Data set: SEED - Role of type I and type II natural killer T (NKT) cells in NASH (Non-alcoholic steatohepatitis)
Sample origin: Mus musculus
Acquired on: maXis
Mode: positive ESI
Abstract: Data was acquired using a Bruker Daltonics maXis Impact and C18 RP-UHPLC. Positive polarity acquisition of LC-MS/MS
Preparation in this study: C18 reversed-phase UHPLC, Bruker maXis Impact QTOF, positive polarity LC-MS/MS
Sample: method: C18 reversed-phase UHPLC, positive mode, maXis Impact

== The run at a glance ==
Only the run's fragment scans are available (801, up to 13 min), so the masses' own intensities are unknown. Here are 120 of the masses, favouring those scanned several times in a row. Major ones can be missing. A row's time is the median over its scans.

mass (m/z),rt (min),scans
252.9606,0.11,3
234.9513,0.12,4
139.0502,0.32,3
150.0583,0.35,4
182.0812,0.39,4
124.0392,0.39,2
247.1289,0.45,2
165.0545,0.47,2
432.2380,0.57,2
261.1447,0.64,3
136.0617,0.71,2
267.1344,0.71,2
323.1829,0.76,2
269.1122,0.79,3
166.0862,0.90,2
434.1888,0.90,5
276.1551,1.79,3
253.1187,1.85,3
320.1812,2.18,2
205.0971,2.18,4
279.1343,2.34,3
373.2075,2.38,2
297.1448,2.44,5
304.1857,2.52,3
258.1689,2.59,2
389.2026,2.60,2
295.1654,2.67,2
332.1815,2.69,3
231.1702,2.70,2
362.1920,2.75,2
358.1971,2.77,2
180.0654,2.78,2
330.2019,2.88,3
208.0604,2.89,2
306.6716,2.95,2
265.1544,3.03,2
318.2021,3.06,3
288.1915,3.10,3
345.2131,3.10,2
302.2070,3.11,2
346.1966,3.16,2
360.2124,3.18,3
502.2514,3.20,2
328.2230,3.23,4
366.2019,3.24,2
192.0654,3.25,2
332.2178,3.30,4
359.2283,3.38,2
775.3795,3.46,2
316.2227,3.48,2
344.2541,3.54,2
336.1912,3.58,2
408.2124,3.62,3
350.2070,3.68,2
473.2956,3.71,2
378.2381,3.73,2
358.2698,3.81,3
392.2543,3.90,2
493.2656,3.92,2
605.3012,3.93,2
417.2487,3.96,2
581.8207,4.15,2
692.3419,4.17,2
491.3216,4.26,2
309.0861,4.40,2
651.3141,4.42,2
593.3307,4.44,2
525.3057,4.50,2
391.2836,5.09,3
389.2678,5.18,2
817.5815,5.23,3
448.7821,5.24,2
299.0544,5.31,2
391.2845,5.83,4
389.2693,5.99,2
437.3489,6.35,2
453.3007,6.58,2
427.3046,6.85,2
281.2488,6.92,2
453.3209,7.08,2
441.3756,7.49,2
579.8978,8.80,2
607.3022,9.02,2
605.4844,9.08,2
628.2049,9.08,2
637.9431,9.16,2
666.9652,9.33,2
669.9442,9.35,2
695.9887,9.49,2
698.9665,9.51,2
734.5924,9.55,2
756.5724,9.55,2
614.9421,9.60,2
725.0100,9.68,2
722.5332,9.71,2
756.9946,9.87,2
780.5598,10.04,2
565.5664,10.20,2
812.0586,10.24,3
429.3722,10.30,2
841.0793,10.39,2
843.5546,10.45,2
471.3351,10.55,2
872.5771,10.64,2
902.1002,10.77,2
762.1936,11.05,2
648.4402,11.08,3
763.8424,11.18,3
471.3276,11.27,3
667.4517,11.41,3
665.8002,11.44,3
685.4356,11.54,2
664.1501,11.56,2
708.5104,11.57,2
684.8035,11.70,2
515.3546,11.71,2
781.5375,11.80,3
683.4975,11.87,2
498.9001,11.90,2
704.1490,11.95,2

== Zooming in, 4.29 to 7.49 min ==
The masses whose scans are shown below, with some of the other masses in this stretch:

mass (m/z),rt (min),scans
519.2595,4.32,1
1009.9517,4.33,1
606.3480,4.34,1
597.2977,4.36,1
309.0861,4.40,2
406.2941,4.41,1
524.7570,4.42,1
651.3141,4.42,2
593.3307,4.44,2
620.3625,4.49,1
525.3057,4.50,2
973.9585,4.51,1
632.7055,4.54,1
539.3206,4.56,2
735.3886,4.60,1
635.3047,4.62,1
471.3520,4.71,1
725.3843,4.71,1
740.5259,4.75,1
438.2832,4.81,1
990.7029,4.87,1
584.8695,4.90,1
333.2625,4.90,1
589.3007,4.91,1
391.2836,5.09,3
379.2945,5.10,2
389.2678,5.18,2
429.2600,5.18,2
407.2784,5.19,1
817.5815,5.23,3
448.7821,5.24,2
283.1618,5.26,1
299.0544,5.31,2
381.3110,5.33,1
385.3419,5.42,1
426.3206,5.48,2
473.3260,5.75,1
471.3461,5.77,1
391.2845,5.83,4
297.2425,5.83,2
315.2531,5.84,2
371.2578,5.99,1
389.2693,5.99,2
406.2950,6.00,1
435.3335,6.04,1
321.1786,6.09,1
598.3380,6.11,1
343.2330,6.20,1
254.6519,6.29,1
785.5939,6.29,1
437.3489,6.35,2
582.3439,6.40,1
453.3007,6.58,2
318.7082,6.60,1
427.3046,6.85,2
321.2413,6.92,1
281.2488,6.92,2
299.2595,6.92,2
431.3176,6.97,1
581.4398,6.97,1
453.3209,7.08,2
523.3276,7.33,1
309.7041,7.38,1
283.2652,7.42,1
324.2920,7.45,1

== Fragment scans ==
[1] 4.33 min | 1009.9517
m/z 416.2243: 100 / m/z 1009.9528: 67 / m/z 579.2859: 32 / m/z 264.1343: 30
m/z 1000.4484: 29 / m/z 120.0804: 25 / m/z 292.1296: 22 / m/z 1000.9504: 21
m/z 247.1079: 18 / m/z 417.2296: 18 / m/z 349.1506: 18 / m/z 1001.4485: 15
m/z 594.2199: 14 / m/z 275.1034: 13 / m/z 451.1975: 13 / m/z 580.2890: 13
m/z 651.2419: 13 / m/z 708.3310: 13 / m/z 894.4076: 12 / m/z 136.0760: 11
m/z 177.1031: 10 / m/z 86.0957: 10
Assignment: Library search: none. No formula scored well. Low-mass fragments fit 136.0760 C8H10NO+, 86.0957 C5H12N+.

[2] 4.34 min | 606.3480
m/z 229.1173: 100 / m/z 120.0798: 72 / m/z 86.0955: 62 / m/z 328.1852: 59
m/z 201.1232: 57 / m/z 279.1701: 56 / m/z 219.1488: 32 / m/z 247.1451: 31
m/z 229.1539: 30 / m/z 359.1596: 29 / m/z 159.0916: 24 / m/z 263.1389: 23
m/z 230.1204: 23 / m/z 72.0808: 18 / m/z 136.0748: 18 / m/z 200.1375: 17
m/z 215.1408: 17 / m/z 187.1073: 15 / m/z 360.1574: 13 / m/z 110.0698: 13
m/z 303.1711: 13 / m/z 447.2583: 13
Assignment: C30H48N5O8+; most likely C30H47N5O8 as [M+H]+. No structure assigned. (p = 0.95).
Fragment ions: 447.2583 C23H35N4O5+ | 359.1596 C19H23N2O5+ | 328.1852 C15H26N3O5+ | 303.1711 C17H23N2O3+ | 279.1701 C15H23N2O3+ | 263.1389 C14H19N2O3+ | 247.1451 C14H19N2O2+ | 229.1539 C11H21N2O3+ | 229.1173 C10H17N2O4+ | 219.1488 C13H19N2O+ | 215.1408 C13H17N3+• | 201.1232 C9H17N2O3+ | 187.1073 C8H15N2O3+ | 159.0916 C10H11N2+ | 136.0748 C8H10NO+ | 86.0955 C5H12N+ | 72.0808 C4H10N+

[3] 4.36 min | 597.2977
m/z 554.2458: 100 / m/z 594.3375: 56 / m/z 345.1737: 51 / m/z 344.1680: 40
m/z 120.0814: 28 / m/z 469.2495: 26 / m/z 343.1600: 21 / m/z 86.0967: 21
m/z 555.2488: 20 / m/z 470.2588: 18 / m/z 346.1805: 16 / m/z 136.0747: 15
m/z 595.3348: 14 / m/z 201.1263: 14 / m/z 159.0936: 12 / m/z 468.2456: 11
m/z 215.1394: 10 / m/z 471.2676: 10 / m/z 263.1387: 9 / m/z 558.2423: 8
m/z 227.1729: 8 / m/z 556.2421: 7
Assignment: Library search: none. No formula scored well. Low-mass fragments fit 86.0967 C5H12N+.

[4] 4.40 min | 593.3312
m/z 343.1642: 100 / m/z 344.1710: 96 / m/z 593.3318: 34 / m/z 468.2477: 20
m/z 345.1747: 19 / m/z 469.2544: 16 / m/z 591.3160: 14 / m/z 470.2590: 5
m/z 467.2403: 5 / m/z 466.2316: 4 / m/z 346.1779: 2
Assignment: C33H45N4O6+; most likely C33H44N4O6 as [M+H]+. No structure assigned. (p = 0.88).
Fragment ions: 593.3318 C33H45N4O6+ precursor | 469.2544 C28H37O6+ | 468.2477 C26H34N3O5+ | 467.2403 C28H35O6+ | 343.1642 C19H23N2O4+
Candidates for C33H44N4O6 [M+H]+, with the chance of each: 12% CCC1=C(C)C(=O)NC1CC1=NC(=Cc2[nH]c(CC3NC(=O)C(CC)C3C)c(C)c2CCC(=O)O)C(CCC(=O)O)=C1C (in silico) | 4% CCC=C(C)C(Cc1[nH]c(C=C2N=C(CC3NC(=O)C(C)=C3CC)C(C)=C2CCC(=O)O)c(CCC(=O)O)c1C)NC=O | 84% none of these

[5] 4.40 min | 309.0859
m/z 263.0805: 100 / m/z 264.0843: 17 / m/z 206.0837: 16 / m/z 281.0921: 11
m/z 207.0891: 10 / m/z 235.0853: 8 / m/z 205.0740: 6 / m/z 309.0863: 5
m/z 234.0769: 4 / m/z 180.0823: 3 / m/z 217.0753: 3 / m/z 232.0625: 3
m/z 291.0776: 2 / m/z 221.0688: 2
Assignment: Likely Flazin, O=C(O)c1cc2c([nH]c3ccccc32)c(-c2ccc(CO)o2)n1 (C17H12N2O4, [M+H]+). (p = 0.81).
Fragment ions: 309.0863 C17H13N2O4+ precursor | 281.0921 C16H13N2O3+ (CO lost) | 263.0805 C16H11N2O2+ (CH2O2 lost) | 235.0853 C15H11N2O+ (C2H2O3 lost) | 206.0837 C14H10N2+•
Candidates for C17H12N2O4 [M+H]+, with the chance of each: 81% Flazin, O=C(O)c1cc2c([nH]c3ccccc32)c(-c2ccc(CO)o2)n1 | 19% none of these

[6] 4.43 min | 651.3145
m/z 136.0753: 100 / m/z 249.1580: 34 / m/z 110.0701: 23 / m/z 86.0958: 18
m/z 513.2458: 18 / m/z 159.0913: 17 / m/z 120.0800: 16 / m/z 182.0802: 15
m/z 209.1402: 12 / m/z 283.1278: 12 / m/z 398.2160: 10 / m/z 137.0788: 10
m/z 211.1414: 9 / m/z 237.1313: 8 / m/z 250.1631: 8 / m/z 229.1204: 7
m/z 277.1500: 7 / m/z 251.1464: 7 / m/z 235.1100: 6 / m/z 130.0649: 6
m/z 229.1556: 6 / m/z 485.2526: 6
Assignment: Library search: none. No formula scored well. Low-mass fragments fit 159.0913 C10H11N2+, 130.0649 C9H8N+, 86.0958 C5H12N+.

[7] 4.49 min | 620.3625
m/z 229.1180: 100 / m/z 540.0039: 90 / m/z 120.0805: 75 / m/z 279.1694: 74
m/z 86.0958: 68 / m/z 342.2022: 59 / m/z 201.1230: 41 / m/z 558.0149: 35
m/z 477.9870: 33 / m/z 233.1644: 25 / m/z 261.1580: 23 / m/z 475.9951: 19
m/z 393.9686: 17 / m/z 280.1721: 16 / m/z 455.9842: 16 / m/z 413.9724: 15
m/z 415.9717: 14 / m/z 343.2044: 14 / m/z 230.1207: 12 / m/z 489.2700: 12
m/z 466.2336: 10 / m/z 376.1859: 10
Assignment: C31H50N5O8+; most likely C31H49N5O8 as [M+H]+. No structure assigned. (p = 0.91).
Fragment ions: 489.2700 C25H37N4O6+ | 376.1859 C19H26N3O5+ | 342.2022 C16H28N3O5+ | 279.1694 C15H23N2O3+ | 233.1644 C14H21N2O+ | 229.1180 C10H17N2O4+ | 201.1230 C9H17N2O3+ | 86.0958 C5H12N+

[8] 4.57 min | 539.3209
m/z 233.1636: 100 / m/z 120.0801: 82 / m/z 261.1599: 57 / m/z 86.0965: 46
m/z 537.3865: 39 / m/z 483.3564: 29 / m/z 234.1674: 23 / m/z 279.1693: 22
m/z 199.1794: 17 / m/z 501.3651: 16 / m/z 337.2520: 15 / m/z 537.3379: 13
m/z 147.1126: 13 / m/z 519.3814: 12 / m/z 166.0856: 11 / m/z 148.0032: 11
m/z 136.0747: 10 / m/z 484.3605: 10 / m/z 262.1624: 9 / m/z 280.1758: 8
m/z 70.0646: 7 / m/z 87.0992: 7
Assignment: C30H43N4O5+; most likely C30H42N4O5 as [M+H]+. No structure assigned. (p = 0.84).
Fragment ions: 337.2520 C24H33O+ | 279.1693 C15H23N2O3+ | 261.1599 C15H21N2O2+ | 233.1636 C14H21N2O+ | 199.1794 C11H23N2O+ | 166.0856 C9H12NO2+ | 147.1126 C6H15N2O2+ | 136.0747 C8H10NO+ | 86.0965 C5H12N+ | 70.0646 C4H8N+

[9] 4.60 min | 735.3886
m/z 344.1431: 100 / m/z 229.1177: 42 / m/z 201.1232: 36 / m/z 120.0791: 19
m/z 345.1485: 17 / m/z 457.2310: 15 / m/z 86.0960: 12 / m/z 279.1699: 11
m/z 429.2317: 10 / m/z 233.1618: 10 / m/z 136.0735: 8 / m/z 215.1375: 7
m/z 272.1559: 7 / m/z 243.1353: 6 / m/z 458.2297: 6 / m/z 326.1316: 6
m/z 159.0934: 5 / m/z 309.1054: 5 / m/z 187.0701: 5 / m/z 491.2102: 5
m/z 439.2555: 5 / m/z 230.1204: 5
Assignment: C35H55N6O11+; most likely C35H54N6O11 as [M+H]+. No structure assigned. (p = 0.95).
Fragment ions: 458.2297 C24H32N3O6+ | 279.1699 C15H23N2O3+ | 272.1559 C7H22N5O6+ | 201.1232 C9H17N2O3+ | 187.0701 C7H11N2O4+ | 86.0960 C5H12N+

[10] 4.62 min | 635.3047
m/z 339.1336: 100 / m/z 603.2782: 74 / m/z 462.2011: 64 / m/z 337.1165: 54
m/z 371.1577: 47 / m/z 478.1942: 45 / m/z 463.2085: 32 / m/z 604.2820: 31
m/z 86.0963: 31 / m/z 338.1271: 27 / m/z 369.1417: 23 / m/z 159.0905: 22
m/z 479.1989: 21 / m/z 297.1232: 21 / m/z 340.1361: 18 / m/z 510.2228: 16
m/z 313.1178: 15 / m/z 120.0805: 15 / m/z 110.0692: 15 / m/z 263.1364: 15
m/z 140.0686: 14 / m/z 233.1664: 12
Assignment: C34H43N4O8+; most likely C34H42N4O8 as [M+H]+. No structure assigned. (p = 0.93).
Fragment ions: 603.2782 C33H39N4O7+ (CH4O lost) | 510.2228 C27H32N3O7+ | 478.1942 C26H28N3O6+ | 462.2011 C26H28N3O5+ | 339.1336 C19H19N2O4+ | 338.1271 C22H16N3O+ | 337.1165 C19H17N2O4+ | 313.1178 C17H17N2O4+ | 297.1232 C17H17N2O3+ | 159.0905 C10H11N2+ | 140.0686 C5H8N4O+• | 86.0963 C5H12N+
Candidates for C34H42N4O8 [M+H]+, with the chance of each: 21% CCC1=C(C)C(Cc2[nH]c(C3c4[nH]c(CC5NC(=O)C(C)=C5CCO)c(C)c4C(=O)C3C(=O)OC)c(CCC(=O)O)c2C)NC1=O (in silico) | 79% none of these

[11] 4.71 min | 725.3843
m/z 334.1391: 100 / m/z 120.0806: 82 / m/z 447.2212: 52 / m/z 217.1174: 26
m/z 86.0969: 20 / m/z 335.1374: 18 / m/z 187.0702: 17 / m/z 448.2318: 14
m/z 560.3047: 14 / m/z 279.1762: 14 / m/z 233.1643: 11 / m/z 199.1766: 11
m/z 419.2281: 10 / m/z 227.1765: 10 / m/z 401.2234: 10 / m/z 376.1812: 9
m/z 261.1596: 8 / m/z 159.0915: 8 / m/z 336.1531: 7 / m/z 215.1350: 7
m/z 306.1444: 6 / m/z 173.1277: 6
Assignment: Best ion formula, uncertain: C37H53N6O9+. (p = 0.66).
Fragment ions: 335.1374 C20H19N2O3+ | 334.1391 C16H20N3O5+ | 306.1444 C15H20N3O4+ | 279.1762 C9H23N6O4+ | 261.1596 C15H21N2O2+ | 233.1643 C14H21N2O+ | 227.1765 C12H23N2O2+ | 217.1174 C9H17N2O4+ | 187.0702 C7H11N2O4+ | 173.1277 C8H17N2O2+ | 159.0915 C10H11N2+ | 86.0969 C5H12N+
Candidates for C37H52N6O9 [M+H]+, with the chance of each: 12% CC(C)CC(N)C(=O)NC(Cc1ccccc1)C(=O)NCC(=O)NC(CCC(=O)O)C(=O)NC(Cc1ccccc1)C(=O)NC(CC(C)C)C(=O)O (in silico) | 88% none of these

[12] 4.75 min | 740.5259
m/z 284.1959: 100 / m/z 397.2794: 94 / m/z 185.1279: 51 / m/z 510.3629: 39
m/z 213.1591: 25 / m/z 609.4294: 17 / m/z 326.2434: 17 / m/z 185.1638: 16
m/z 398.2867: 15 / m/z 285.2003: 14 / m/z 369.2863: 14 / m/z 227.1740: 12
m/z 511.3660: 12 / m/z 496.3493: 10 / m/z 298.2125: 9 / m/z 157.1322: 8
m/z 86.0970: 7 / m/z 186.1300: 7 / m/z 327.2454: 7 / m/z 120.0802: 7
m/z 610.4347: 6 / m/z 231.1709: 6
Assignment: C37H70N7O8+; most likely C37H69N7O8 as [M+H]+. No structure assigned. (p = 0.95).
Fragment ions: 609.4294 C31H57N6O6+ | 496.3493 C25H46N5O5+ | 369.2863 C19H37N4O3+ | 326.2434 C17H32N3O3+ | 298.2125 C15H28N3O3+ | 284.1959 C14H26N3O3+ | 231.1709 C11H23N2O3+ | 227.1740 C12H23N2O2+ | 213.1591 C11H21N2O2+ | 185.1638 C10H21N2O+ | 185.1279 C9H17N2O2+ | 86.0970 C5H12N+

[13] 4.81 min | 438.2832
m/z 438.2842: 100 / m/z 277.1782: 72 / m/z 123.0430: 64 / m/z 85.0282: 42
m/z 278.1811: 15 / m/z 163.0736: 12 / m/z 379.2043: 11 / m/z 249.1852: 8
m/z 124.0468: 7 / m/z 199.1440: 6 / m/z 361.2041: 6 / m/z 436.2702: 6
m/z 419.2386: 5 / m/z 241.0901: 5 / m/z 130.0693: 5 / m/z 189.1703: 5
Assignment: The ion is C24H40NO6+. (p = 0.92).
Fragment ions: 438.2842 C24H40NO6+ precursor | 277.1782 C17H25O3+ | 249.1852 C16H25O2+ | 123.0430 C7H7O2+ | 85.0282 C4H5O2+

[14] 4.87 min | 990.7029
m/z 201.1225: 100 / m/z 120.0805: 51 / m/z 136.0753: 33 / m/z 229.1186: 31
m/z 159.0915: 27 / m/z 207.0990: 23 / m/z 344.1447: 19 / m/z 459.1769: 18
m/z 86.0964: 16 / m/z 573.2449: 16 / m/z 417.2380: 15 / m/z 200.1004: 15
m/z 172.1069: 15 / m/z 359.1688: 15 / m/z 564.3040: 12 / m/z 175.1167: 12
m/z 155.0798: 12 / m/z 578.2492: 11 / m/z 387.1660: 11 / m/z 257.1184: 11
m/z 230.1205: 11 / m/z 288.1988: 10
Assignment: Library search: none. No formula scored well. Low-mass fragments fit 86.0964 C5H12N+.

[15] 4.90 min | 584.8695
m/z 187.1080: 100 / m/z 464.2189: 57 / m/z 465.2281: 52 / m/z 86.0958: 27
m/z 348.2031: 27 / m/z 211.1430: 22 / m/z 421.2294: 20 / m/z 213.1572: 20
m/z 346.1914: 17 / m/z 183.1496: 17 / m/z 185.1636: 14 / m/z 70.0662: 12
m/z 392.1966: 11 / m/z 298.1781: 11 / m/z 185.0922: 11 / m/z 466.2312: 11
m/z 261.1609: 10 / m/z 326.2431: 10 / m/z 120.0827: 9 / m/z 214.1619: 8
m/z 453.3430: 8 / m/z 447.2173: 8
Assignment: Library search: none. No formula scored well. Low-mass fragments fit 86.0958 C5H12N+, 70.0662 C4H8N+.

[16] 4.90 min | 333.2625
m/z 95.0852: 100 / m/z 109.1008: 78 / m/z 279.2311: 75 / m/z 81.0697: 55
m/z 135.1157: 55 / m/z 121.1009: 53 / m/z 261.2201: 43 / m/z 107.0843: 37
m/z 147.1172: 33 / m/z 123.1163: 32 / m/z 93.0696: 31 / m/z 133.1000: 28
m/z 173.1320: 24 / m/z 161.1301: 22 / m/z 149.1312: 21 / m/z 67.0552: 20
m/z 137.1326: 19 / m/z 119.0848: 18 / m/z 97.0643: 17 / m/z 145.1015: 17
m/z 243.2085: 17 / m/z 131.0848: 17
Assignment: C18H37O5+; most likely C18H36O5 as [M+H]+. No structure assigned. (p = 0.98).
Fragment ions: 279.2311 C18H31O2+ (3 H2O lost) | 261.2201 C18H29O+ | 173.1320 C13H17+ | 149.1312 C11H17+ | 147.1172 C11H15+ | 145.1015 C11H13+ | 137.1326 C10H17+ | 135.1157 C10H15+ | 133.1000 C10H13+ | 131.0848 C10H11+ | 123.1163 C9H15+ | 121.1009 C9H13+ | 119.0848 C9H11+ | 109.1008 C8H13+ | 107.0843 C8H11+ | 97.0643 C6H9O+ | 95.0852 C7H11+ | 93.0696 C7H9+ | 81.0697 C6H9+ | 67.0552 C5H7+

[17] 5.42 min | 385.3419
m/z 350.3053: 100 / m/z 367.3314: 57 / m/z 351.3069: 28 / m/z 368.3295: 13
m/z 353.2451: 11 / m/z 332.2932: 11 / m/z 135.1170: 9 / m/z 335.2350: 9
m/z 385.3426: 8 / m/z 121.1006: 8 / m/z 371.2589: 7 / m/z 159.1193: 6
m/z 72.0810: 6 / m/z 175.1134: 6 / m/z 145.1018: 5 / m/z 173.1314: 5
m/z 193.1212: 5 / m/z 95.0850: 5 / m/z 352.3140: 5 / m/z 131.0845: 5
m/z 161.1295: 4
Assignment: C22H45N2O3+; most likely C22H44N2O3 as [M+H]+. No structure assigned. (p = 0.92).
Fragment ions: 385.3426 C22H45N2O3+ precursor | 367.3314 C22H43N2O2+ (H2O lost) | 350.3053 C22H40NO2+ (H2O + NH3 lost) | 332.2932 C22H38NO+ (2 H2O + NH3 lost) | 193.1212 C12H17O2+ | 173.1314 C13H17+ | 145.1018 C11H13+ | 135.1170 C10H15+ | 131.0845 C10H11+ | 121.1006 C9H13+ | 95.0850 C7H11+ | 72.0810 C4H10N+

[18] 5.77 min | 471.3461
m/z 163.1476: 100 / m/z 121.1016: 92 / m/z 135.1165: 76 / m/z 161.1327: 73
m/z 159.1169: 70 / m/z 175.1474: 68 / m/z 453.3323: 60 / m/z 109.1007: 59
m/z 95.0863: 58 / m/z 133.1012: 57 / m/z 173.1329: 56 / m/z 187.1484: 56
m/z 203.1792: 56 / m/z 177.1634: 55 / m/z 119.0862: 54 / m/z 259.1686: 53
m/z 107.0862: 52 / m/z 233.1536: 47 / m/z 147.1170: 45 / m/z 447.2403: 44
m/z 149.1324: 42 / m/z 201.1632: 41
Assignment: C30H47O4+; most likely C30H46O4 as [M+H]+. No structure assigned. (p = 0.78).
Fragment ions: 259.1686 C17H23O2+ | 233.1536 C15H21O2+ | 203.1792 C15H23+ | 201.1632 C15H21+ | 187.1484 C14H19+ | 177.1634 C13H21+ | 175.1474 C13H19+ | 173.1329 C13H17+ | 163.1476 C12H19+ | 161.1327 C12H17+ | 159.1169 C12H15+ | 149.1324 C11H17+ | 147.1170 C11H15+ | 135.1165 C10H15+ | 133.1012 C10H13+ | 121.1016 C9H13+ | 119.0862 C9H11+ | 109.1007 C8H13+ | 107.0862 C8H11+ | 95.0863 C7H11+

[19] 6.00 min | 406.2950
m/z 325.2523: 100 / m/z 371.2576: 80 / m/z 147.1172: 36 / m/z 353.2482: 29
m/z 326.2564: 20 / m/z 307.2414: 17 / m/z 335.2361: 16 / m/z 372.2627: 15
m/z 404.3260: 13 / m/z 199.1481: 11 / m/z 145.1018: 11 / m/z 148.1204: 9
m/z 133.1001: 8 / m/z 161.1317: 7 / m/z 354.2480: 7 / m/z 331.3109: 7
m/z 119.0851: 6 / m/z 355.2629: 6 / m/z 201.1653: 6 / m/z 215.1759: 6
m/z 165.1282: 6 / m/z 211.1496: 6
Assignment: C24H40NO4+; most likely C24H36O4 as [M+NH4]+. No structure assigned. (p = 0.96). Class: Steroids and steroid derivatives.
Fragment ions: 371.2576 C24H35O3+ (H2O + NH3 lost) | 353.2482 C24H33O2+ (2 H2O + NH3 lost) | 335.2361 C24H31O+ | 325.2523 C23H33O+ | 307.2414 C23H31+ | 199.1481 C15H19+ | 165.1282 C11H17O+ | 161.1317 C12H17+ | 147.1172 C11H15+ | 145.1018 C11H13+ | 133.1001 C10H13+ | 119.0851 C9H11+
Candidates for C24H36O4 [M+NH4]+, with the chance of each: 45% 3,12-Diketocholanic acid, CC(CCC(=O)O)C1CCC2C3CCC4CC(=O)CCC4(C)C3CC(=O)C12C | 7% 3,7-Diketocholanic acid, CC(CCC(=O)O)C1CCC2C3C(=O)CC4CC(=O)CCC4(C)C3CCC12C | 48% none of these

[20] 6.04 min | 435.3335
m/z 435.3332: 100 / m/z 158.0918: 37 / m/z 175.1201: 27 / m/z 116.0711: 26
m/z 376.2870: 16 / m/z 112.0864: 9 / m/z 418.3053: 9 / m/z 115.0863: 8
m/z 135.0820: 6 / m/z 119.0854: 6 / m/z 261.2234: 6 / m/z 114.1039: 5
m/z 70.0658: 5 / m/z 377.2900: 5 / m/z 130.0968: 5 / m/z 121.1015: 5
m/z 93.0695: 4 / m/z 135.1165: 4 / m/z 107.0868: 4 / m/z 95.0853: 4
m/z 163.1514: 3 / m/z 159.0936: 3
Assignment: C24H43N4O3+; most likely C24H42N4O3 as [M+H]+. No structure assigned. (p = 0.97).
Fragment ions: 435.3332 C24H43N4O3+ precursor | 418.3053 C24H40N3O3+ (NH3 lost) | 158.0918 C6H12N3O2+ | 135.1165 C10H15+ | 130.0968 C5H12N3O+ | 121.1015 C9H13+ | 119.0854 C9H11+ | 116.0711 C5H10NO2+ | 115.0863 C5H11N2O+ | 112.0864 C5H10N3+ | 95.0853 C7H11+ | 93.0695 C7H9+ | 70.0658 C4H8N+

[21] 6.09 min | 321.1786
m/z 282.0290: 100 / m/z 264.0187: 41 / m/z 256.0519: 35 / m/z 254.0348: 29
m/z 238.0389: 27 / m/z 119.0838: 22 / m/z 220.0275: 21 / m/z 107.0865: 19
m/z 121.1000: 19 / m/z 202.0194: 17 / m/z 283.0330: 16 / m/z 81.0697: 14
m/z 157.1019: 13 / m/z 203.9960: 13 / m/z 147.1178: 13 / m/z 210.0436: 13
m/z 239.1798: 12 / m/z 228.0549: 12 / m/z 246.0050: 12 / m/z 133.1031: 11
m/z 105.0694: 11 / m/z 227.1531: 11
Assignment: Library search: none. No formula scored well. Low-mass fragments fit 107.0865 C8H11+, 105.0694 C8H9+, 81.0697 C6H9+.

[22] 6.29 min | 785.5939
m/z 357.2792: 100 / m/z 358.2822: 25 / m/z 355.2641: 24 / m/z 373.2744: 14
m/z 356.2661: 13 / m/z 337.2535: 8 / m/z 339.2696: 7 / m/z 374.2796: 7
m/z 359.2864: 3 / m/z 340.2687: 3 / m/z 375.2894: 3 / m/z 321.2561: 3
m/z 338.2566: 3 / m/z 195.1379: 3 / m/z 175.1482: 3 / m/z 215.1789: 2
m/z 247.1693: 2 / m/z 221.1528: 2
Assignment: The ion is C48H81O8+. (p = 1.00).
Fragment ions: 373.2744 C24H37O3+ | 357.2792 C24H37O2+ | 355.2641 C24H35O2+ | 339.2696 C24H35O+ | 337.2535 C24H33O+

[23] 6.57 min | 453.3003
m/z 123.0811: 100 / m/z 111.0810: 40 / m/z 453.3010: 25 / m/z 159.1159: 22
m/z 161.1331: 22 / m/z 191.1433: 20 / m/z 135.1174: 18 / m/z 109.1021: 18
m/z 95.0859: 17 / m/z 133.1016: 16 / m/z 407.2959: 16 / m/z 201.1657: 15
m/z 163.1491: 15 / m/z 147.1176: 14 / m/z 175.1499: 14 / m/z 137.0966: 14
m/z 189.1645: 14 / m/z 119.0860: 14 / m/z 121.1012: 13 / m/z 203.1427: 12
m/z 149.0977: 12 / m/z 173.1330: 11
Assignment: The ion is C29H41O4+. (p = 0.97).
Fragment ions: 453.3010 C29H41O4+ precursor | 407.2959 C28H39O2+ (CH2O2 lost) | 203.1427 C14H19O+ | 191.1433 C13H19O+ | 189.1645 C14H21+ | 173.1330 C13H17+ | 163.1491 C12H19+ | 161.1331 C12H17+ | 159.1159 C12H15+ | 147.1176 C11H15+ | 137.0966 C9H13O+ | 135.1174 C10H15+ | 133.1016 C10H13+ | 123.0811 C8H11O+ | 121.1012 C9H13+ | 119.0860 C9H11+ | 111.0810 C7H11O+ | 109.1021 C8H13+ | 95.0859 C7H11+

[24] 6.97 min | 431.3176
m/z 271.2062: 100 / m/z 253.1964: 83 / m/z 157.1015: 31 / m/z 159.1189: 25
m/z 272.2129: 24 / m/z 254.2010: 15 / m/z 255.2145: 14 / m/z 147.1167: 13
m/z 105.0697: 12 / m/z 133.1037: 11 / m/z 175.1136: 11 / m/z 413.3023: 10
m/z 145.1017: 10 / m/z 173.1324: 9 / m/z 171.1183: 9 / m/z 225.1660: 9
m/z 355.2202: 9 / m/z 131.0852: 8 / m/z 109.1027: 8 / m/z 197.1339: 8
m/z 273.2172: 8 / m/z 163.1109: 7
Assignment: C27H43O4+; most likely C27H42O4 as [M+H]+. No structure assigned. (p = 0.96).
Fragment ions: 413.3023 C27H41O3+ (H2O lost) | 272.2129 C19H28O+• | 271.2062 C19H27O+ | 253.1964 C19H25+ | 173.1324 C13H17+ | 163.1109 C11H15O+ | 157.1015 C12H13+ | 147.1167 C11H15+ | 145.1017 C11H13+ | 131.0852 C10H11+ | 105.0697 C8H9+

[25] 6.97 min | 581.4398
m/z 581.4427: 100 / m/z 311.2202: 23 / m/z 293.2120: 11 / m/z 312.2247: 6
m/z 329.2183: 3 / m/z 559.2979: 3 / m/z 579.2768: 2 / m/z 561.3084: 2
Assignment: C32H62NaO7+; most likely C32H62O7 as [M+Na]+. No structure assigned. (p = 0.92).
Fragment ions: 581.4427 C32H62NaO7+ precursor | 293.2120 C18H29O3+

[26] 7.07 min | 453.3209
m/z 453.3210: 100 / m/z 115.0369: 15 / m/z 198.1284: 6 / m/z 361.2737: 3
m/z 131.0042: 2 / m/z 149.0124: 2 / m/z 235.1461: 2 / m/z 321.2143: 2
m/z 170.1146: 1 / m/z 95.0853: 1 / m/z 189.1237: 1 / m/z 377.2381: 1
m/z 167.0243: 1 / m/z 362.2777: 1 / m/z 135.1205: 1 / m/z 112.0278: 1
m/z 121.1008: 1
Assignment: C24H46NaO6+; most likely C24H46O6 as [M+Na]+. No structure assigned. (p = 0.91).
Fragment ions: 453.3210 C24H46NaO6+ precursor | 361.2737 C23H37O3+ | 189.1237 C11H18NaO+ | 115.0369 C3H8NaO3+ | 95.0853 C7H11+

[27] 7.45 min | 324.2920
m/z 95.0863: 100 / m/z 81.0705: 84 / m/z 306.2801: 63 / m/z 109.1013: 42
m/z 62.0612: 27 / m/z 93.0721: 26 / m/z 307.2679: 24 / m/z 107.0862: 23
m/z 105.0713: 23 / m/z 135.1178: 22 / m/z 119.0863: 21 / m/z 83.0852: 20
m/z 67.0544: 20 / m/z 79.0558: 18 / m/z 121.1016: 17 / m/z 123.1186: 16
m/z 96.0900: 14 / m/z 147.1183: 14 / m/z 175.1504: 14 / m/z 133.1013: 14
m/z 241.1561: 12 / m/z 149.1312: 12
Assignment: Best ion formula, uncertain: C20H38NO2+. (p = 0.80).
Fragment ions: 306.2801 C20H36NO+ (H2O lost) | 149.1312 C11H17+ | 135.1178 C10H15+ | 133.1013 C10H13+ | 121.1016 C9H13+ | 119.0863 C9H11+ | 109.1013 C8H13+ | 107.0862 C8H11+ | 95.0863 C7H11+ | 83.0852 C6H11+ | 81.0705 C6H9+ | 67.0544 C5H7+

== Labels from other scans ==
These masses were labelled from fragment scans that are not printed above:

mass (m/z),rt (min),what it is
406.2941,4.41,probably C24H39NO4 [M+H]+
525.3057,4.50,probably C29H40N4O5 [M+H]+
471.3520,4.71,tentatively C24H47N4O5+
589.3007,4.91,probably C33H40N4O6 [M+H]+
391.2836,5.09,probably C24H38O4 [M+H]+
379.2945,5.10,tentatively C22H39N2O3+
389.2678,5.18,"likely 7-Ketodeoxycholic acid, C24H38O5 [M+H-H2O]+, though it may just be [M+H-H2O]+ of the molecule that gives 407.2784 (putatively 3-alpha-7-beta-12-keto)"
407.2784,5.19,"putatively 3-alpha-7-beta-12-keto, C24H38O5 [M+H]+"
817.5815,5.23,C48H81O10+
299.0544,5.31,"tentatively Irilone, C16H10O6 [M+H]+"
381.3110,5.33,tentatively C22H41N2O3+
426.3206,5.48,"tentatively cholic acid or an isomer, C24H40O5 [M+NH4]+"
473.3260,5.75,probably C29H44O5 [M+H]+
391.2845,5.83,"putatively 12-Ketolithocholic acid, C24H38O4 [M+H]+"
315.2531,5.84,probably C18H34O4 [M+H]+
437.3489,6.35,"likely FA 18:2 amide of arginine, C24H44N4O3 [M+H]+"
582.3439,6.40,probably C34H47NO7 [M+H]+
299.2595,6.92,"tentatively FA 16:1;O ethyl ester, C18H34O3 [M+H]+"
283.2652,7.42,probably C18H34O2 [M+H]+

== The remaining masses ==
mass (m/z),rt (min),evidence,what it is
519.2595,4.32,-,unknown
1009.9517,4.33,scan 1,unknown
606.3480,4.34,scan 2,probably C30H47N5O8 [M+H]+
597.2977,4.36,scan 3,unknown
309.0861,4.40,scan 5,"likely Flazin, C17H12N2O4 [M+H]+"
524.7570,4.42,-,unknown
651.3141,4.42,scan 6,unknown
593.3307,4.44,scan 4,probably C33H44N4O6 [M+H]+
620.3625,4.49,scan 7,probably C31H49N5O8 [M+H]+
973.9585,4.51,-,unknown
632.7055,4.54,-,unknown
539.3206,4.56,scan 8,probably C30H42N4O5 [M+H]+
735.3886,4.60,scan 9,probably C35H54N6O11 [M+H]+
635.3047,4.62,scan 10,probably C34H42N4O8 [M+H]+
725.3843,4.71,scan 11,tentatively C37H53N6O9+
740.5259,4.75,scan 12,probably C37H69N7O8 [M+H]+
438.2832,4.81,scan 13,C24H40NO6+
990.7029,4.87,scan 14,unknown
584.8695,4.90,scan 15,unknown
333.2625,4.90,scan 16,probably C18H36O5 [M+H]+
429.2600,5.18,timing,probably [M+Na]+ of the molecule that gives 407.2784 (putatively 3-alpha-7-beta-12-keto)
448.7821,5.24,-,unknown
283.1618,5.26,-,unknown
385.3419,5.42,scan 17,probably C22H44N2O3 [M+H]+
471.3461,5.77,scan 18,probably C30H46O4 [M+H]+
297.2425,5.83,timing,probably [M+H-H2O]+ of the molecule that gives 315.2531 (C18H34O4)
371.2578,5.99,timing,probably [M+H-H2O]+ of the molecule that gives 406.2950 (C24H36O4)
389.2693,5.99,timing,probably [M+H]+ of the molecule that gives 406.2950 (C24H36O4)
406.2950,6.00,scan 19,probably C24H36O4 [M+NH4]+
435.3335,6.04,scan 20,probably C24H42N4O3 [M+H]+
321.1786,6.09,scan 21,unknown
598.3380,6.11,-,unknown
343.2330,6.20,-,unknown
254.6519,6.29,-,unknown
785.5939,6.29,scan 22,C48H81O8+
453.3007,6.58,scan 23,C29H41O4+
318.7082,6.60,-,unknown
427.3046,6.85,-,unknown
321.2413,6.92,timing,probably [M+Na]+ of the molecule that gives 299.2595 (tentatively FA 16:1;O ethyl ester)
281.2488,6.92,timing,probably [M+H-H2O]+ of the molecule that gives 299.2595 (tentatively FA 16:1;O ethyl ester)
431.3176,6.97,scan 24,probably C27H42O4 [M+H]+
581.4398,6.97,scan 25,probably C32H62O7 [M+Na]+
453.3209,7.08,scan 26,probably C24H46O6 [M+Na]+
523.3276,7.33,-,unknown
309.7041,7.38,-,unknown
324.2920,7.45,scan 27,tentatively C20H38NO2+

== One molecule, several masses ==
- At 5.19 min, 2 masses probably come from one molecule, putatively 3-alpha-7-beta-12-keto (C24H38O5): 407.2784 [M+H]+ and 429.2600 [M+Na]+.
- At 5.84 min, 2 masses probably come from one molecule, C18H34O4: 315.2531 [M+H]+ and 297.2425 [M+H-H2O]+.
- At 6.00 min, 3 masses probably come from one molecule, C24H36O4: 406.2950 [M+NH4]+, 389.2693 [M+H]+ and 371.2578 [M+H-H2O]+.
- At 6.92 min, 3 masses probably come from one molecule, tentatively FA 16:1;O ethyl ester (C18H34O3): 299.2595 [M+H]+, 321.2413 [M+Na]+ and 281.2488 [M+H-H2O]+.